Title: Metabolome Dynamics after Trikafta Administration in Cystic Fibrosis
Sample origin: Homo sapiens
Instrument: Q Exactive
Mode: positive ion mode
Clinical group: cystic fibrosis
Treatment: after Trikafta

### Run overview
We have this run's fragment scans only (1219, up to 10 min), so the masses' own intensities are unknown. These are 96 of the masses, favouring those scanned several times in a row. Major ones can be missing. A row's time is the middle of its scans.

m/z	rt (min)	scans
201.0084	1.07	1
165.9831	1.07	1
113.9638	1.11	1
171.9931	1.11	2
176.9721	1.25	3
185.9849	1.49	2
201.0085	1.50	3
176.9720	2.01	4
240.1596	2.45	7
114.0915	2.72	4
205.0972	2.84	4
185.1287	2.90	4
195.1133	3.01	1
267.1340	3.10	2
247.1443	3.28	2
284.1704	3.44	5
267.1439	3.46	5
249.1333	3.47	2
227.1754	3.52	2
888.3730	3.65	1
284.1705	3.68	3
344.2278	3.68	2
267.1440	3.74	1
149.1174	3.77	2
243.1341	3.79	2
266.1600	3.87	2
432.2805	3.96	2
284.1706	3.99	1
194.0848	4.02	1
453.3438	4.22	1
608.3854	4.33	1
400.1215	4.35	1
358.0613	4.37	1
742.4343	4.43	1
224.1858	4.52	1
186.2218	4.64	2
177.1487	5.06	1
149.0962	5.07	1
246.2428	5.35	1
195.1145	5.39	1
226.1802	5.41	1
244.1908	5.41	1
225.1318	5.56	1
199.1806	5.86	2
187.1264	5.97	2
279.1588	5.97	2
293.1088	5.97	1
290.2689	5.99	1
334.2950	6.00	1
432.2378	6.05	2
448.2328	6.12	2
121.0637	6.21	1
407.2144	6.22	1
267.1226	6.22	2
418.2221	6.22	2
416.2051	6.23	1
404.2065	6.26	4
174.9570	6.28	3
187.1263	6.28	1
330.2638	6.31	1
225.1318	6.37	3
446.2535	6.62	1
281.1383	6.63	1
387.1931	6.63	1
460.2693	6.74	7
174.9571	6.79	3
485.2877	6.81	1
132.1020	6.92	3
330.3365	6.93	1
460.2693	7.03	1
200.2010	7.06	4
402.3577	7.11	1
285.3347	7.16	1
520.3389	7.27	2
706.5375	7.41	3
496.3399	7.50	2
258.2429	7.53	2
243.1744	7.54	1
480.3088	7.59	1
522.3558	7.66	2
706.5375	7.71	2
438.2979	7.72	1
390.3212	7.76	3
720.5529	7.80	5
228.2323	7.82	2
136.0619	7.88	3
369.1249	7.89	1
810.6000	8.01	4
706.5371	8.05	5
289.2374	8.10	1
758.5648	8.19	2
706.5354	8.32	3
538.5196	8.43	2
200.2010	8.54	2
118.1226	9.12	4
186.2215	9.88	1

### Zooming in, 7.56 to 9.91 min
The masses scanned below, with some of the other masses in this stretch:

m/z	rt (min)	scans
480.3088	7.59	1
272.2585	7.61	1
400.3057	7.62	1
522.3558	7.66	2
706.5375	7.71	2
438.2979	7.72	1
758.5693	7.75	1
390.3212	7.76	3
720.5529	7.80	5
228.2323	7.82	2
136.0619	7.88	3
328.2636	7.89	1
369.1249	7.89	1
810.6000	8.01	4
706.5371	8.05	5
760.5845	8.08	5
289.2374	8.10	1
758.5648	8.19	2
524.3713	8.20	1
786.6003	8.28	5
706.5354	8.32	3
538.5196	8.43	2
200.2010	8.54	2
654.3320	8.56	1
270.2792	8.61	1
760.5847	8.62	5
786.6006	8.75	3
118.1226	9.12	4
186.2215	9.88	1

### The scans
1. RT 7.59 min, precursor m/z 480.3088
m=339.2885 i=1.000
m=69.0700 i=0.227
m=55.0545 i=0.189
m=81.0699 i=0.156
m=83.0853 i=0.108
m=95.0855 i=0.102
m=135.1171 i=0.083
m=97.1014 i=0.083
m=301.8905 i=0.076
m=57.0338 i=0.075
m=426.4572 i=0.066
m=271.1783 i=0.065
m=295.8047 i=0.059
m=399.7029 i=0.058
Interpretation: LPE 18:1, C23H46NO7P, [M+H]+; lysophosphatidylethanolamine by its class-specific fragments.
Peaks: 55.0545 C4H7+; 57.0338 C3H5O+; 69.0700 C5H9+; 81.0699 C6H9+; 83.0853 C6H11+; 95.0855 C7H11+; 97.1014 C7H13+; 135.1171 C10H15+; 339.2885 C21H39O3+

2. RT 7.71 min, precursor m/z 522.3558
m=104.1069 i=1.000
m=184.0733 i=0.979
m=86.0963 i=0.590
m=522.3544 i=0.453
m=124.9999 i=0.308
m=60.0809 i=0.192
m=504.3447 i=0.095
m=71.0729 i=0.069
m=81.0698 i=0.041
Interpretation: Fragments are those of a lysophosphatidylcholine. Mass fits LPC 18:1, C26H52NO7P, as [M+H]+. The chain is known only by its carbons and double bonds.
Peaks: 60.0809 C3H10N+; 81.0698 C6H9+; 86.0963 C5H12N+; 104.1069 C5H14NO+; 124.9999 C2H6O4P+; 184.0733 C5H15NO4P+; 504.3447 C26H51NO6P+; 522.3544 precursor

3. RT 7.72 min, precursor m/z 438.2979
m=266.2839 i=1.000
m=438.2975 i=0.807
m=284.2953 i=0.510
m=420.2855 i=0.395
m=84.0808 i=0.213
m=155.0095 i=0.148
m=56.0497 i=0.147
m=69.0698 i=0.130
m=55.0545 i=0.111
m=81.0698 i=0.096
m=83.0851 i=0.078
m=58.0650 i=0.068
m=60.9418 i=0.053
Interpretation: Ion C21H45NO6P+, likely [M+H]+ of C21H44NO6P; structure open. Class: Glycerophospholipids.
Peaks: 55.0545 C4H7+; 56.0497 C3H6N+; 58.0650 C3H8N+; 69.0698 C5H9+; 81.0698 C6H9+; 83.0851 C6H11+; 84.0808 C5H10N+; 155.0095 C3H8O5P+; 266.2839 C18H36N+; 284.2953 C18H38NO+; 438.2975 precursor
Candidates for C21H44NO6P [M+H]+, with the chance of each: 6% CCCCCCCCCCCCCCC=CNCCOP(=O)(O)OCC(O)CO (in silico); 5% CCCCCCCCCCCCCCC=COCC(CO)OP(=O)(O)OCCN; 89% other

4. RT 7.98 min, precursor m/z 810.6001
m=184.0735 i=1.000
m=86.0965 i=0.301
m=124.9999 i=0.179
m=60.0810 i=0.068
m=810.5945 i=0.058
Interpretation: phosphatidylcholine; PC 38:4; C46H84NO8P; [M+H]+. Sum composition; the individual chains are not resolved.
Peaks: 60.0810 C3H10N+; 86.0965 C5H12N+; 124.9999 C2H6O4P+; 184.0735 C5H15NO4P+; 810.5945 precursor

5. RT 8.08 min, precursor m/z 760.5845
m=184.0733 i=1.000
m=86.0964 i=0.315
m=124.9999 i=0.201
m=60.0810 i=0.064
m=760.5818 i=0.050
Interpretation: Level 3: PC 34:1 | C42H82NO8P | [M+H]+. Sum composition; the individual chains are not resolved.
Peaks: 60.0810 C3H10N+; 86.0964 C5H12N+; 124.9999 C2H6O4P+; 184.0733 C5H15NO4P+; 760.5818 precursor

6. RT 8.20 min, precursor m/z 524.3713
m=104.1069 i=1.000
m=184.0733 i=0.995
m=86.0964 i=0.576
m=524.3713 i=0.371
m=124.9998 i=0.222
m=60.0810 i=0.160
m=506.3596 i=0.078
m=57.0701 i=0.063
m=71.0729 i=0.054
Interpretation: Lipid: LPC 18:0 (C26H54NO7P, [M+H]+).
Peaks: 57.0701 C4H9+; 60.0810 C3H10N+; 86.0964 C5H12N+; 104.1069 C5H14NO+; 124.9998 C2H6O4P+; 184.0733 C5H15NO4P+; 506.3596 C26H53NO6P+; 524.3713 precursor

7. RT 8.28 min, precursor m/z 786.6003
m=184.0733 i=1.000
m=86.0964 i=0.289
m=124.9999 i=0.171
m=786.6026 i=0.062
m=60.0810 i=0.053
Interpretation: Fragments are those of a phosphatidylcholine. Mass fits PC 36:2, C44H84NO8P, as [M+H]+. Sum composition; the individual chains are not resolved.
Peaks: 60.0810 C3H10N+; 86.0964 C5H12N+; 124.9999 C2H6O4P+; 184.0733 C5H15NO4P+; 786.6026 precursor

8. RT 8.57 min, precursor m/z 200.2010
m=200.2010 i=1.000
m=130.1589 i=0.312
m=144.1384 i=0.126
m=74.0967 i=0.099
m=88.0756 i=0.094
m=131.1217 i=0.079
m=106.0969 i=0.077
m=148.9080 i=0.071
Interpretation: Ion C12H26NO+, likely [M+H]+ of C12H25NO; structure open.
Peaks: 74.0967 C4H12N+; 88.0756 C4H10NO+; 130.1589 C8H20N+; 144.1384 C8H18NO+; 200.2010 precursor
Candidates for C12H25NO [M+H]+, with the chance of each: 11% N,N-dibutylbutanamide, CCCCN(CCCC)C(=O)CCC; 3% N,N-dibutyl-2-methylpropanamide, CCCCN(CCCC)C(=O)C(C)C; 86% other

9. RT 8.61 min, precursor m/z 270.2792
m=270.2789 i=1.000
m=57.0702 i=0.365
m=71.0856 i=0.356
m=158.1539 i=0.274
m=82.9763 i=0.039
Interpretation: Ion C17H36NO+, likely [M+H]+ of C17H35NO; structure open.
Peaks: 57.0702 C4H9+; 71.0856 C5H11+; 158.1539 C9H20NO+; 270.2789 precursor
Candidates for C17H35NO [M+H]+, with the chance of each: 28% N,N-bis(2-ethylhexyl)formamide, CCCCC(CC)CN(C=O)CC(CC)CCCC; 6% N,N-dioctylformamide, CCCCCCCCN(C=O)CCCCCCCC; 4% N-octylnonanamide, CCCCCCCCNC(=O)CCCCCCCC; 62% other

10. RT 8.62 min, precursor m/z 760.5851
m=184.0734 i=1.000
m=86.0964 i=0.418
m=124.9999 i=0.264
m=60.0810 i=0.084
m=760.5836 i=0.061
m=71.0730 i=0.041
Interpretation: Fragments are those of a phosphatidylcholine. Mass fits PC 34:1, C42H82NO8P, as [M+H]+. Only the total of carbons and double bonds is known.
Peaks: 60.0810 C3H10N+; 86.0964 C5H12N+; 124.9999 C2H6O4P+; 184.0734 C5H15NO4P+; 760.5836 precursor

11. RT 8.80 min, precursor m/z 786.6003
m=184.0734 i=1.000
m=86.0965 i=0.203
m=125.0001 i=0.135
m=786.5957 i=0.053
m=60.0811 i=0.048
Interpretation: Lipid: PC 36:2 (C44H84NO8P, [M+H]+). Only the total of carbons and double bonds is known.
Peaks: 60.0811 C3H10N+; 86.0965 C5H12N+; 125.0001 C2H6O4P+; 184.0734 C5H15NO4P+; 786.5957 precursor

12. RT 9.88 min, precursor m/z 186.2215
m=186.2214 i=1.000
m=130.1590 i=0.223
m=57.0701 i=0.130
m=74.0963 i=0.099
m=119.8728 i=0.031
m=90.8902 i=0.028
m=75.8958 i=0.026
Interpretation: Composition C12H28N+; not identified further. Class: Organonitrogen compounds.
Peaks: 57.0701 C4H9+; 74.0963 C4H12N+; 130.1590 C8H20N+; 186.2214 precursor

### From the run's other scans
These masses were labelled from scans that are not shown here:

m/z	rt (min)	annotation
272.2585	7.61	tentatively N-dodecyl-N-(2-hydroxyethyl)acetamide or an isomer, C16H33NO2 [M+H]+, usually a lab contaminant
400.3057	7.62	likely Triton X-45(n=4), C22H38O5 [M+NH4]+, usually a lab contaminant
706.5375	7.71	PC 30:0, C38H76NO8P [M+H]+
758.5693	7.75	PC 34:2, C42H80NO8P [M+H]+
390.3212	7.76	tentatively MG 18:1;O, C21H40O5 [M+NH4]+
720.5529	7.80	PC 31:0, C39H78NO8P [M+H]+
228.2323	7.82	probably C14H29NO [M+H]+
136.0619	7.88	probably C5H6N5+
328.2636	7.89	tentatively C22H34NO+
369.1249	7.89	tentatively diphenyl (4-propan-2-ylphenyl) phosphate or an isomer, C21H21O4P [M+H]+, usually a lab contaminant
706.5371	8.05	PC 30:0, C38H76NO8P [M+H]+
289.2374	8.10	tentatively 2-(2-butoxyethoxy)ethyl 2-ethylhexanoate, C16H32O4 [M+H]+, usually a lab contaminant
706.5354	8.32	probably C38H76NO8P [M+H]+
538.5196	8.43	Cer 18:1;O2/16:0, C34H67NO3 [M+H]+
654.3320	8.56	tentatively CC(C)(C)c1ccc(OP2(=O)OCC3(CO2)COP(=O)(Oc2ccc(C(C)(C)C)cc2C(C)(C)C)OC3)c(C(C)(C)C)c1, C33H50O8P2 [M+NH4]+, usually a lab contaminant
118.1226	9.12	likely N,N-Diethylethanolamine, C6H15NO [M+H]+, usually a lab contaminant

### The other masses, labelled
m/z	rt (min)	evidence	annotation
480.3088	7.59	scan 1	LPE 18:1, C23H46NO7P [M+H]+
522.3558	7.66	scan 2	LPC 18:1, C26H52NO7P [M+H]+
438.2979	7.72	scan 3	probably C21H44NO6P [M+H]+
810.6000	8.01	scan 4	PC 38:4, C46H84NO8P [M+H]+
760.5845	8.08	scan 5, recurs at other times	PC 34:1, C42H82NO8P [M+H]+ (perhaps background, or a peak's tail)
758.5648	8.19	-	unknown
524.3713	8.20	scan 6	LPC 18:0, C26H54NO7P [M+H]+
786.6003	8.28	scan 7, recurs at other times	PC 36:2, C44H84NO8P [M+H]+ (perhaps background, or a peak's tail)
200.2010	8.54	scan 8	probably C12H25NO [M+H]+
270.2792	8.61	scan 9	probably C17H35NO [M+H]+
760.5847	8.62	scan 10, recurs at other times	PC 34:1, C42H82NO8P [M+H]+ (perhaps background, or a peak's tail)
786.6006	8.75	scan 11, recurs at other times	PC 36:2, C44H84NO8P [M+H]+ (perhaps background, or a peak's tail)
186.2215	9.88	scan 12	C12H28N+